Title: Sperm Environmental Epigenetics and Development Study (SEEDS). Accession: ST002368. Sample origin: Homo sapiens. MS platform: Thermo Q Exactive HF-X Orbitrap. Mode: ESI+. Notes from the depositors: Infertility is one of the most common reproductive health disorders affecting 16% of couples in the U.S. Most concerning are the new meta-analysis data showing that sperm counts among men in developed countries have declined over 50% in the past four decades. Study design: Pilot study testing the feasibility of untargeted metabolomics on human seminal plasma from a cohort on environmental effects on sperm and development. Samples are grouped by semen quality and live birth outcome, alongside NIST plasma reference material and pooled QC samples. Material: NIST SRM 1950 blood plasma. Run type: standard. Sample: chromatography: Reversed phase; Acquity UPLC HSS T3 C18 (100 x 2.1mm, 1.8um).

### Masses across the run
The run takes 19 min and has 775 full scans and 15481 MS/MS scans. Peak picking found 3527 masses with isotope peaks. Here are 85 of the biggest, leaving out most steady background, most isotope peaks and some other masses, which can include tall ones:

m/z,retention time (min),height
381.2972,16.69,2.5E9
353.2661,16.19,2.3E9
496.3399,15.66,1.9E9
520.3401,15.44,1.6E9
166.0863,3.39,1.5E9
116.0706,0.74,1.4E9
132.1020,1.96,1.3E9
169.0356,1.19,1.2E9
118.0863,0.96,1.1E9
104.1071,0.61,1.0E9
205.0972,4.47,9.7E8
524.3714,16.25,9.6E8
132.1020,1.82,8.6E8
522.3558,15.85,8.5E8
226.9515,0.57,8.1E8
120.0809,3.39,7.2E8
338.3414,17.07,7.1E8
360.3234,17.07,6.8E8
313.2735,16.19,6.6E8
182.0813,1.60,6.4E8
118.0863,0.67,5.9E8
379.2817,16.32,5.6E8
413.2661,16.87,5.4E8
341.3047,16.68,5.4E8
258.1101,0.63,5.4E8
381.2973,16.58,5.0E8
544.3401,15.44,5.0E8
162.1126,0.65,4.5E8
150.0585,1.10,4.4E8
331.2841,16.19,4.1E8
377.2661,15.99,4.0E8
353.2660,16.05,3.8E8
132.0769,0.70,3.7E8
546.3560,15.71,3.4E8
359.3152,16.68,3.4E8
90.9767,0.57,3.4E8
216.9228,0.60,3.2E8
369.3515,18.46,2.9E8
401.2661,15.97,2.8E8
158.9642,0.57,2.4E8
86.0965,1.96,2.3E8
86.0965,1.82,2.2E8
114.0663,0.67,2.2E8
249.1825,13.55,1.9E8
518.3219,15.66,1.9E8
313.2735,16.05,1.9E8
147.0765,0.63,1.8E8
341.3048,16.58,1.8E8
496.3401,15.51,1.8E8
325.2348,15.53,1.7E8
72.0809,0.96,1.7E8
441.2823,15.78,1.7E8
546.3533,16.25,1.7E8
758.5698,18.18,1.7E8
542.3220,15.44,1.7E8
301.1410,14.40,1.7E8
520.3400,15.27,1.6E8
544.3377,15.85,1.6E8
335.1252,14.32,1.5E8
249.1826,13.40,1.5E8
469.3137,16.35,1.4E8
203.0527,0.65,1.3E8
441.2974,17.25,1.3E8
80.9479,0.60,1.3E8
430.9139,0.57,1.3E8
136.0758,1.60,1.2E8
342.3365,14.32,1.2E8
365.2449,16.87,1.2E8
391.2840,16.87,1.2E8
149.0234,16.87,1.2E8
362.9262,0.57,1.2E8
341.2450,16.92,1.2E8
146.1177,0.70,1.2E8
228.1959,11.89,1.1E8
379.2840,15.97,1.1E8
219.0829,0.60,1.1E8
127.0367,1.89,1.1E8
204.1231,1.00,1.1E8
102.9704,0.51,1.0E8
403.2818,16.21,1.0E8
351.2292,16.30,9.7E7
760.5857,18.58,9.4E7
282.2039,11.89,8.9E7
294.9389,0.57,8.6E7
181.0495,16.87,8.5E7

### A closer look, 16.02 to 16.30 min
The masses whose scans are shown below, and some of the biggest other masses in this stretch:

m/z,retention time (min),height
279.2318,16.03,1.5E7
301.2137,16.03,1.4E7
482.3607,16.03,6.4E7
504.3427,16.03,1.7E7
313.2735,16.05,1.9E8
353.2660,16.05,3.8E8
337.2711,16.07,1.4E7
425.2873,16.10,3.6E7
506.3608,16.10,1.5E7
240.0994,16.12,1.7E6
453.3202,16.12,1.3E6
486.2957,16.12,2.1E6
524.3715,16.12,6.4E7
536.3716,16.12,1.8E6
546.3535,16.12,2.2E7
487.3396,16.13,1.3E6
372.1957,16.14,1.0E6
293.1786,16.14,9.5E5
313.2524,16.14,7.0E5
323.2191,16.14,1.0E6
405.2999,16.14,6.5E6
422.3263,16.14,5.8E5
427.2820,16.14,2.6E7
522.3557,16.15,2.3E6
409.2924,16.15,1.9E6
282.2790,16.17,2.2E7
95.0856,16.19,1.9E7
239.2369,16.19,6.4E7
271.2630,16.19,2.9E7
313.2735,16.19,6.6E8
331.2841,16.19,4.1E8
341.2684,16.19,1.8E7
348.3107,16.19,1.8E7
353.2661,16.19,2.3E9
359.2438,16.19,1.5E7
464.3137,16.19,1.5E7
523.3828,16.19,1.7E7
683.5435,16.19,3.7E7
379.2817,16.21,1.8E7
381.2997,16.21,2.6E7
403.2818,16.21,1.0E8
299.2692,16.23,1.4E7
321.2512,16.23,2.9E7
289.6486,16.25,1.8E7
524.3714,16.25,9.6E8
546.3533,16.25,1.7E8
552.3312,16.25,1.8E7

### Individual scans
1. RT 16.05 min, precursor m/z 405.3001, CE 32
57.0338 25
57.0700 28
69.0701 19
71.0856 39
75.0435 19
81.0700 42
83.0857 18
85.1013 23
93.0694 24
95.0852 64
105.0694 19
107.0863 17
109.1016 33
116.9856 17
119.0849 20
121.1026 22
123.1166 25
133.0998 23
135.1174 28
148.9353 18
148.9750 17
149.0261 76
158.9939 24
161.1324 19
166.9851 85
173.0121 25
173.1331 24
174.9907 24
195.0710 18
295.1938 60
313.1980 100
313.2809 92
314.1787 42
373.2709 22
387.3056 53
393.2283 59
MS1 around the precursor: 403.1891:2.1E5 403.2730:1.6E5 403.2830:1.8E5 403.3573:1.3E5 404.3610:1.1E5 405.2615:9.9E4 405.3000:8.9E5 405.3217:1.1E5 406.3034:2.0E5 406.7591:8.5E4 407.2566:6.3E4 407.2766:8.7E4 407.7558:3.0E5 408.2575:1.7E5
Ion formula probably C25H41O4+.

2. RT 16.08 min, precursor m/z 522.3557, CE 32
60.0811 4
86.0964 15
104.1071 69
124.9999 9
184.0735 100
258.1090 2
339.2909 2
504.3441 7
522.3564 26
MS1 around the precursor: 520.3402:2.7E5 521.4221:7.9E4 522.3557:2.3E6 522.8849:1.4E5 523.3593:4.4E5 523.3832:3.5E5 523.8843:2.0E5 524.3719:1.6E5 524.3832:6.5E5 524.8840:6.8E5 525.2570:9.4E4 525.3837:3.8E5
Fragments are those of a lysophosphatidylcholine. Mass fits LPC 18:1, C26H52NO7P, as [M+H]+. The chain is known only by its carbons and double bonds.
Peak assignments: 86.0964 = C5H12N+; 104.1071 = C5H14NO+; 124.9999 = C2H6O4P+; 184.0735 = C5H15NO4P+; 504.3441 = C26H51NO6P+ (H2O lost); 522.3564 = C26H53NO7P+ precursor

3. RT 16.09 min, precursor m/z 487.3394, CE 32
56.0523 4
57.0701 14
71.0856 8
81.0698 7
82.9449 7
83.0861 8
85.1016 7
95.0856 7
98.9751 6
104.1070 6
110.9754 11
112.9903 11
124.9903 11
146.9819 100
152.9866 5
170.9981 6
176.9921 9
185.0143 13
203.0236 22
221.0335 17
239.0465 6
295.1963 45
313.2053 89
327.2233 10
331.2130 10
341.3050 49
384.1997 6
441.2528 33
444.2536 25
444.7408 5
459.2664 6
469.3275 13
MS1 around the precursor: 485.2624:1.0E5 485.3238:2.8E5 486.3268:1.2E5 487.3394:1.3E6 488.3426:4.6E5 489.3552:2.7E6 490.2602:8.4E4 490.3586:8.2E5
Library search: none. No formula scored well. Fragments with one fitting formula: 104.1070 C5H14NO+, 95.0856 C7H11+, 85.1016 C6H13+, 83.0861 C6H11+, 81.0698 C6H9+, 71.0856 C5H11+, 57.0701 C4H9+.

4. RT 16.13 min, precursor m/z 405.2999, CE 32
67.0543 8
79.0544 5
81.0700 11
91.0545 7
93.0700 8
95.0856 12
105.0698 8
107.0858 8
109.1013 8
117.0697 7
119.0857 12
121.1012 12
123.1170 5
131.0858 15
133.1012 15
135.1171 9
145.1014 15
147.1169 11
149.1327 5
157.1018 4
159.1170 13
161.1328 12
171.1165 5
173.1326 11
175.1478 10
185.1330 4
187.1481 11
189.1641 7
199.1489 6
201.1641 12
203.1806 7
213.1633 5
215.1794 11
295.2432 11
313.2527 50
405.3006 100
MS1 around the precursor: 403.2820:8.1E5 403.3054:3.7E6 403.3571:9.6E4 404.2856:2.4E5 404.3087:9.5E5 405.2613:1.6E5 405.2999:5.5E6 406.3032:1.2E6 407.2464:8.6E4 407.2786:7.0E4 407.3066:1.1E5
Likely formula C25H40O4 ([M+H]+, ion C25H41O4+). (p = 0.92). Class: Glycerolipids.
Peak assignments: 67.0543 = C5H7+; 79.0544 = C6H7+; 81.0700 = C6H9+; 91.0545 = C7H7+; 93.0700 = C7H9+; 95.0856 = C7H11+; 105.0698 = C8H9+; 107.0858 = C8H11+; 109.1013 = C8H13+; 117.0697 = C9H9+; 119.0857 = C9H11+; 121.1012 = C9H13+; 123.1170 = C9H15+; 131.0858 = C10H11+; 133.1012 = C10H13+; 135.1171 = C10H15+; 145.1014 = C11H13+; 147.1169 = C11H15+; 149.1327 = C11H17+; 157.1018 = C12H13+; 159.1170 = C12H15+; 161.1328 = C12H17+; 171.1165 = C13H15+; 173.1326 = C13H17+; 175.1478 = C13H19+; 185.1330 = C14H17+; 187.1481 = C14H19+; 189.1641 = C14H21+; 199.1489 = C15H19+; 201.1641 = C15H21+; 203.1806 = C15H23+; 213.1633 = C16H21+ (C9H20O4 lost); 215.1794 = C16H23+ (C9H18O4 lost); 295.2432 = C22H31+; 313.2527 = C22H33O+ (C3H8O3 lost); 405.3006 = C25H41O4+ precursor

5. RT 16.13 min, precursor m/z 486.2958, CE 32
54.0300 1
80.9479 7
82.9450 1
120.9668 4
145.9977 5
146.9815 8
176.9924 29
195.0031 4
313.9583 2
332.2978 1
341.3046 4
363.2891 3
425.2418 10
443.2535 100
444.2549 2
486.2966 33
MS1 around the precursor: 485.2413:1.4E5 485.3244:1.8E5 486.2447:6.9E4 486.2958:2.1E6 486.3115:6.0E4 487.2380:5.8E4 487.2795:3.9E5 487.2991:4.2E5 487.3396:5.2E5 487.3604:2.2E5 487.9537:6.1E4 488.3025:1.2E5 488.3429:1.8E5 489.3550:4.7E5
Likely the lipid LPE O-18:2 (C23H46NO6P, [M+Na]+). (p = 0.89).
Peak assignments: 145.9977 = C2H6NNaO3P+; 146.9815 = C2H5NaO4P+; 176.9924 = C3H7NaO5P+; 195.0031 = C3H9NaO6P+; 425.2418 = C21H39NaO5P+ (C2H7NO lost); 443.2535 = C21H41NaO6P+ (C2H5N lost); 486.2966 = C23H46NNaO6P+ precursor

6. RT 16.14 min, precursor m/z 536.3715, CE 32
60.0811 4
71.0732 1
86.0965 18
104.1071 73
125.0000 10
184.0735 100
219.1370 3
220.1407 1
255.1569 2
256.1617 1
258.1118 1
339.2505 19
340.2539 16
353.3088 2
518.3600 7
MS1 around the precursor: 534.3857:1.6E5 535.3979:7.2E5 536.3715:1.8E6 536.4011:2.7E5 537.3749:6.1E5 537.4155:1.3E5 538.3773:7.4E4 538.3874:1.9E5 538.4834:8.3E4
Lipid: LPC 19:1 (C27H54NO7P, [M+H]+). Double-bond position and branching are not determined.
Peak assignments: 60.0811 = C3H10N+; 86.0965 = C5H12N+; 104.1071 = C5H14NO+; 125.0000 = C2H6O4P+; 184.0735 = C5H15NO4P+; 518.3600 = C27H53NO6P+ (H2O lost)

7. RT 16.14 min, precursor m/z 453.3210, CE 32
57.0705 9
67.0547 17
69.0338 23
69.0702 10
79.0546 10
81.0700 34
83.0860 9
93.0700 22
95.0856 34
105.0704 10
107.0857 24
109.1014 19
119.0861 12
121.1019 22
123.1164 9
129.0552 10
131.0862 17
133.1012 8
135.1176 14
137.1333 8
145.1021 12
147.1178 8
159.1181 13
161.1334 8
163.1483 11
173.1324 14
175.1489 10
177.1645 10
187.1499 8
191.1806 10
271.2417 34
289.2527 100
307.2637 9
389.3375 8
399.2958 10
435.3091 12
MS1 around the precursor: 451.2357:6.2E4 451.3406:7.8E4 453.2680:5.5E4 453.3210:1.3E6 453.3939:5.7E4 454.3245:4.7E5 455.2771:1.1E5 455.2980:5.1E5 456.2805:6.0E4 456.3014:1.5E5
Composition C26H45O6+; not identified further. (p = 0.98).
Peak assignments: 57.0705 = C4H9+; 67.0547 = C5H7+; 69.0338 = C4H5O+; 69.0702 = C5H9+; 79.0546 = C6H7+; 81.0700 = C6H9+; 83.0860 = C6H11+; 93.0700 = C7H9+; 95.0856 = C7H11+; 105.0704 = C8H9+; 107.0857 = C8H11+; 109.1014 = C8H13+; 119.0861 = C9H11+; 121.1019 = C9H13+; 123.1164 = C9H15+; 129.0552 = C6H9O3+; 131.0862 = C10H11+; 133.1012 = C10H13+; 135.1176 = C10H15+; 137.1333 = C10H17+; 145.1021 = C11H13+; 147.1178 = C11H15+; 161.1334 = C12H17+; 163.1483 = C12H19+; 173.1324 = C13H17+; 175.1489 = C13H19+; 177.1645 = C13H21+; 191.1806 = C14H23+; 271.2417 = C20H31+ (C6H14O6 lost); 289.2527 = C20H33O+ (C6H12O5 lost); 307.2637 = C20H35O2+ (C6H10O4 lost)

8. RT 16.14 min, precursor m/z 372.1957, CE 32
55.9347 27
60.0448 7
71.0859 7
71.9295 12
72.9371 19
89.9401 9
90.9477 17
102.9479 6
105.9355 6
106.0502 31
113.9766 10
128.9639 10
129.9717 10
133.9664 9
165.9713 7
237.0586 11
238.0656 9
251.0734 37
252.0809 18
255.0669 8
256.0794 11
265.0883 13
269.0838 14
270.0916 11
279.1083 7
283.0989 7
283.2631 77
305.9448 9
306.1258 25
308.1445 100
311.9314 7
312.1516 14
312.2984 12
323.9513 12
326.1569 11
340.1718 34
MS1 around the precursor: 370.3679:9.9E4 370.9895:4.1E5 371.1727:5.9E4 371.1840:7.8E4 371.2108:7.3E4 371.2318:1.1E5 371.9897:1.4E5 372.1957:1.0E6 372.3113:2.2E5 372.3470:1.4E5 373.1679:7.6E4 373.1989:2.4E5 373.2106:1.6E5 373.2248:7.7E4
Reads as iron adduct ion (FeC18H36O4+). (p = 0.68)

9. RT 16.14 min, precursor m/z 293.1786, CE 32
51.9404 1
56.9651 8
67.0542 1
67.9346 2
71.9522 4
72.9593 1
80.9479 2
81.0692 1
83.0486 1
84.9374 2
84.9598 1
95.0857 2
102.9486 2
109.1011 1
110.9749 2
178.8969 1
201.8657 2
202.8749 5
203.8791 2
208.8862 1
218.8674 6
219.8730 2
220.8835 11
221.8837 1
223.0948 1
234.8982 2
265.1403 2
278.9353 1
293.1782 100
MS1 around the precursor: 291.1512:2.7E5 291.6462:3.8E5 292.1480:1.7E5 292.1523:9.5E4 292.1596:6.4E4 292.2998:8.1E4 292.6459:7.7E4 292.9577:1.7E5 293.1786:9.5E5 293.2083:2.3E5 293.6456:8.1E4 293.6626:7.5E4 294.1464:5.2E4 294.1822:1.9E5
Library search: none. No formula scored well. Fragments with one fitting formula: 109.1011 C8H13+, 95.0857 C7H11+, 67.0542 C5H7+.

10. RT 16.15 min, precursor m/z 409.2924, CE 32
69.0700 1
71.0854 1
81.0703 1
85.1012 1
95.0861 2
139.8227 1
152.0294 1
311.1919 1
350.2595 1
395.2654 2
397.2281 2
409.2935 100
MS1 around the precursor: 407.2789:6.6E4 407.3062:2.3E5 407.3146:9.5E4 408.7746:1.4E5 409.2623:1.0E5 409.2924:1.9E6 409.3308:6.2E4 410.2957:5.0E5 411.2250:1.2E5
Composition C22H42NaO5+; not identified further. Another ion of the same compound would help confirm this.

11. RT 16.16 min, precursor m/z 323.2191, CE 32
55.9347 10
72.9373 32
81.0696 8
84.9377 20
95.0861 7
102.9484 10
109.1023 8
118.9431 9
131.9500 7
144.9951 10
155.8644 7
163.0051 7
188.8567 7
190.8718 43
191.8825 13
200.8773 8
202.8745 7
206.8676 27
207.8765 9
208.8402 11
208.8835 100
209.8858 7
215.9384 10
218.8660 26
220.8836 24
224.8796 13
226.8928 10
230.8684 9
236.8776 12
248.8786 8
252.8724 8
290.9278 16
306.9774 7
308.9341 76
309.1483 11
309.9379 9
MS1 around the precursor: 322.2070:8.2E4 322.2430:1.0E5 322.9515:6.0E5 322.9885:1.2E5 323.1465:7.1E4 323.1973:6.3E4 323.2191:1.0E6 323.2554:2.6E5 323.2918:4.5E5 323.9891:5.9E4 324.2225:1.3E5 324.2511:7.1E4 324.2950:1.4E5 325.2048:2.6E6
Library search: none. No formula scored well. Fragments with one fitting formula: 95.0861 C7H11+, 81.0696 C6H9+. The spectrum may be mixed.

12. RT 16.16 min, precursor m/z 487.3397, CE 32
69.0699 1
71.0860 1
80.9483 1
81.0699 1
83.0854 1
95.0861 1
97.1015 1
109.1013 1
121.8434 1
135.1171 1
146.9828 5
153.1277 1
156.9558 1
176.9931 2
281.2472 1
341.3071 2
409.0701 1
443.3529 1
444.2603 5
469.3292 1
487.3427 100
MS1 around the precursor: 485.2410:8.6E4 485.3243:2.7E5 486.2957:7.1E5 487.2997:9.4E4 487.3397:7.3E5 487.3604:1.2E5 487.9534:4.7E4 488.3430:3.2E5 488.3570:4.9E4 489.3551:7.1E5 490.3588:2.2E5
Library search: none. No formula scored well. Losses from the precursor: H2O to 469.3292. Fragments with one fitting formula: 153.1277 C10H17O+, 135.1171 C10H15+, 109.1013 C8H13+, 97.1015 C7H13+, 95.0861 C7H11+, 83.0854 C6H11+, 81.0699 C6H9+, 71.0860 C5H11+, 69.0699 C5H9+.

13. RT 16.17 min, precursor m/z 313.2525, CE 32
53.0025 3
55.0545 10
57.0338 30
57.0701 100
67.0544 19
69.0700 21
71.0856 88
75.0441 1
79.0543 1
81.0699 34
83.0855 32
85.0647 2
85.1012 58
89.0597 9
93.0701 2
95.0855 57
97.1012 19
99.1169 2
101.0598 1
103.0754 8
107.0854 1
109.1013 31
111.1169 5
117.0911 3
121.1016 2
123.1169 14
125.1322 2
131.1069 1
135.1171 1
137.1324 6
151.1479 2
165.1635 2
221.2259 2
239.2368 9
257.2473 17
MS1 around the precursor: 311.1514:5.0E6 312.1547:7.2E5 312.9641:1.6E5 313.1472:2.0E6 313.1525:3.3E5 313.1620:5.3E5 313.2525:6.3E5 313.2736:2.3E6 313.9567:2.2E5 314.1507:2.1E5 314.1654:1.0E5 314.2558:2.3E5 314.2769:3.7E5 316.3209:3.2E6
Elutes with scan 4, which has this ion among its fragments, so it may be a piece formed before the scan. From this scan alone: Composition C22H33O+; not identified further. (p = 0.99).
Peak assignments: 55.0545 = C4H7+; 57.0338 = C3H5O+; 57.0701 = C4H9+; 67.0544 = C5H7+; 69.0700 = C5H9+; 71.0856 = C5H11+; 81.0699 = C6H9+; 83.0855 = C6H11+; 85.1012 = C6H13+; 95.0855 = C7H11+; 97.1012 = C7H13+; 109.1013 = C8H13+; 111.1169 = C8H15+; 123.1169 = C9H15+ (C13H18O lost); 137.1324 = C10H17+ (C12H16O lost)

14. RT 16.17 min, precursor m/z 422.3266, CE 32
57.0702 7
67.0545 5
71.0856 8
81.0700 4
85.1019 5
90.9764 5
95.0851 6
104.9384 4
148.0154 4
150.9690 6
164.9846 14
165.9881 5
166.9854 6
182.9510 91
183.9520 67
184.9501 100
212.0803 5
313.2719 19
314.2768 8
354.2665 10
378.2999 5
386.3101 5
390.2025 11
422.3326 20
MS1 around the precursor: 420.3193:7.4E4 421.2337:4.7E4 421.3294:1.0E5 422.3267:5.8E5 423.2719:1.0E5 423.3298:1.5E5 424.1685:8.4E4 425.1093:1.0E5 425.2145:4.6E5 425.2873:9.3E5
Composition C25H44NO4+; not identified further. Another ion of the same compound would help confirm this. Much of the strong signal is not assigned to this ion.

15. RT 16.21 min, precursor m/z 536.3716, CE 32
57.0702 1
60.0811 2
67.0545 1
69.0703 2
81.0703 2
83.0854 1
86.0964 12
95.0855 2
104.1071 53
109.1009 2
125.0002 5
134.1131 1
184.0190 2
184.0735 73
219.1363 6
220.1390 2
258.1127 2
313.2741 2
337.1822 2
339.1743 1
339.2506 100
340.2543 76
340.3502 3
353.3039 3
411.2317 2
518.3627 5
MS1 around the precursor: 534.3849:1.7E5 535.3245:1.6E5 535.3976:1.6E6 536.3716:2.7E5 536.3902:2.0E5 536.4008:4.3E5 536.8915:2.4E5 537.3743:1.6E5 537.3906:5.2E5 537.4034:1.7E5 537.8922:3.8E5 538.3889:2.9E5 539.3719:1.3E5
Composition C27H55NO7P+; not identified further. The spectrum may be mixed.

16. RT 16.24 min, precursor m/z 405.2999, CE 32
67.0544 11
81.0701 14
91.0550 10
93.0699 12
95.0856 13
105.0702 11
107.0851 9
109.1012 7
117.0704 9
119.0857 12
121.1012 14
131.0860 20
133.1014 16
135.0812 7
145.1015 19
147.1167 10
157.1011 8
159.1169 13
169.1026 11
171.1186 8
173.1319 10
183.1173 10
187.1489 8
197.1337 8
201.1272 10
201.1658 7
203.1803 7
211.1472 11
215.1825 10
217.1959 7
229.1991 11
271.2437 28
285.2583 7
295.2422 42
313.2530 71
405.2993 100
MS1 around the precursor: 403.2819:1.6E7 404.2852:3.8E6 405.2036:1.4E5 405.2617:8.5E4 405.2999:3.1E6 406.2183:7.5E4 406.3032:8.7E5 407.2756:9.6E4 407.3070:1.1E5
Likely formula C25H40O4 ([M+H]+, ion C25H41O4+). (p = 0.89).
Peak assignments: 67.0544 = C5H7+; 81.0701 = C6H9+; 91.0550 = C7H7+; 93.0699 = C7H9+; 95.0856 = C7H11+; 105.0702 = C8H9+; 107.0851 = C8H11+; 109.1012 = C8H13+; 117.0704 = C9H9+; 119.0857 = C9H11+; 121.1012 = C9H13+; 131.0860 = C10H11+; 133.1014 = C10H13+; 135.0812 = C9H11O+; 145.1015 = C11H13+; 147.1167 = C11H15+; 157.1011 = C12H13+; 159.1169 = C12H15+; 173.1319 = C13H17+; 183.1173 = C14H15+; 187.1489 = C14H19+; 201.1272 = C14H17O+; 203.1803 = C15H23+; 217.1959 = C16H25+ (C9H16O4 lost); 285.2583 = C21H33+ (C4H8O4 lost); 295.2422 = C22H31+; 313.2530 = C22H33O+ (C3H8O3 lost); 405.2993 = C25H41O4+ precursor

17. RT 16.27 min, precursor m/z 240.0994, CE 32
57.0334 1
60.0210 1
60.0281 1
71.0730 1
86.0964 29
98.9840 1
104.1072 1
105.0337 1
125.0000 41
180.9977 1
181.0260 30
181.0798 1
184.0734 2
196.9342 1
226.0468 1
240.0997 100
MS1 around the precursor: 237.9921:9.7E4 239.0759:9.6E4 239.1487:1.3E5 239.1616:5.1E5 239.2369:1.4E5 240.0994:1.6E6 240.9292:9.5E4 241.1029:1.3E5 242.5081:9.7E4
Tentatively C[N+](C)(C)CCOP(=O)(O)OCCC=O or a related isomer (C8H19NO5P, [M]+). (p = 0.50).
Peak assignments: 86.0964 = C5H12N+ (C3H7O5P lost); 125.0000 = C2H6O4P+ (C6H13NO lost); 181.0260 = C5H10O5P+ (C3H9N lost); 184.0734 = C5H15NO4P+ (C3H4O lost); 240.0997 = C8H19NO5P+ precursor

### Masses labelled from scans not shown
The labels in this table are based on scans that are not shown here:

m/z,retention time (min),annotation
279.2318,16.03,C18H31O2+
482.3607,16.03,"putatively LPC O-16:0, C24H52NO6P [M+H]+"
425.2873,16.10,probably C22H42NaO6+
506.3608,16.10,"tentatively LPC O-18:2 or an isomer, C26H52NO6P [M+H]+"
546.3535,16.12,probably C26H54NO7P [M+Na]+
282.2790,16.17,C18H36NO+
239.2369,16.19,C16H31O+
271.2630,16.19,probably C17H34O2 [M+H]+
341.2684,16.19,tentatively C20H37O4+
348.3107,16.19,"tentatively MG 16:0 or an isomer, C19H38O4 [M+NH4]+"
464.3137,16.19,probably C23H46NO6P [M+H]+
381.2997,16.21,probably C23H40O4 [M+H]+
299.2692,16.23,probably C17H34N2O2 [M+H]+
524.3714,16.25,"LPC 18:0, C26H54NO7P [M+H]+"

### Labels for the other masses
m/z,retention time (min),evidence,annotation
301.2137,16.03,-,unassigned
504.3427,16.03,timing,probably [M+Na]+ of the molecule that gives 482.3607 (putatively LPC O-16:0)
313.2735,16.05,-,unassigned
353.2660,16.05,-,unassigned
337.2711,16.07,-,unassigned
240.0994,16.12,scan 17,"tentatively C[N+](C)(C)CCOP(=O)(O)OCCC=O or an isomer, C8H19NO5P [M]+"
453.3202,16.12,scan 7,C26H45O6+
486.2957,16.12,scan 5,"likely LPE O-18:2, C23H46NO6P [M+Na]+"
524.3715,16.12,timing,probably [M+H]+ of the molecule that gives 546.3535 (C26H54NO7P)
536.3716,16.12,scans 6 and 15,"LPC 19:1, C27H54NO7P [M+H]+"
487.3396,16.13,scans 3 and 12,unassigned
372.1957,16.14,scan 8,probably an iron adduct ion
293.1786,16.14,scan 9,unassigned
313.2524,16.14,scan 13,C22H33O+
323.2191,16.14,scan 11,unassigned
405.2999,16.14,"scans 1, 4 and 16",probably C25H40O4 [M+H]+
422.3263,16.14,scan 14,probably C25H44NO4+ (the spectrum may be mixed)
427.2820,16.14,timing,probably [M+Na]+ of the molecule that gives 405.2999 (C25H40O4)
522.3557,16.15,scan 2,"LPC 18:1, C26H52NO7P [M+H]+"
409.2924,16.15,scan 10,probably C22H42NaO5+
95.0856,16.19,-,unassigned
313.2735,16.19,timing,probably [M+H-H2O]+ of the molecule that gives 348.3107 (tentatively MG 16:0 or an isomer)
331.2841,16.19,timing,probably [M+H]+ of the molecule that gives 348.3107 (tentatively MG 16:0 or an isomer)
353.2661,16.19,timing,probably [M+Na]+ of the molecule that gives 348.3107 (tentatively MG 16:0 or an isomer)
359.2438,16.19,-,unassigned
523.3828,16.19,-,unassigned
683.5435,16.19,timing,probably [2M+Na]+ of the molecule that gives 348.3107 (tentatively MG 16:0 or an isomer)
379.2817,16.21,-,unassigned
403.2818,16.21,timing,probably [M+Na]+ of the molecule that gives 381.2997 (C23H40O4)
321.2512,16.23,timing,probably [M+Na]+ of the molecule that gives 299.2692 (C17H34N2O2)
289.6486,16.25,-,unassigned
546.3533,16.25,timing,probably [M+Na]+ of the molecule that gives 524.3714 (LPC 18:0)
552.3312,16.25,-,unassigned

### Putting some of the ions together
- At 16.03 min, 2 masses probably come from one molecule, putatively LPC O-16:0 (C24H52NO6P): 482.3607 [M+H]+ and 504.3427 [M+Na]+.
- At 16.12 min, 2 masses probably come from one molecule, C26H54NO7P: 546.3535 [M+Na]+ and 524.3715 [M+H]+.
- At 16.14 min, 2 masses probably come from one molecule, C25H40O4: 405.2999 [M+H]+ and 427.2820 [M+Na]+.
- At 16.19 min, 5 masses probably come from one molecule, tentatively MG 16:0 or an isomer (C19H38O4): 348.3107 [M+NH4]+, 331.2841 [M+H]+, 353.2661 [M+Na]+, 313.2735 [M+H-H2O]+ and 683.5435 [2M+Na]+.
- At 16.21 min, 2 masses probably come from one molecule, C23H40O4: 381.2997 [M+H]+ and 403.2818 [M+Na]+.
- At 16.23 min, 2 masses probably come from one molecule, C17H34N2O2: 299.2692 [M+H]+ and 321.2512 [M+Na]+.
- At 16.25 min, 2 masses probably come from one molecule, LPC 18:0 (C26H54NO7P): 524.3714 [M+H]+ and 546.3533 [M+Na]+.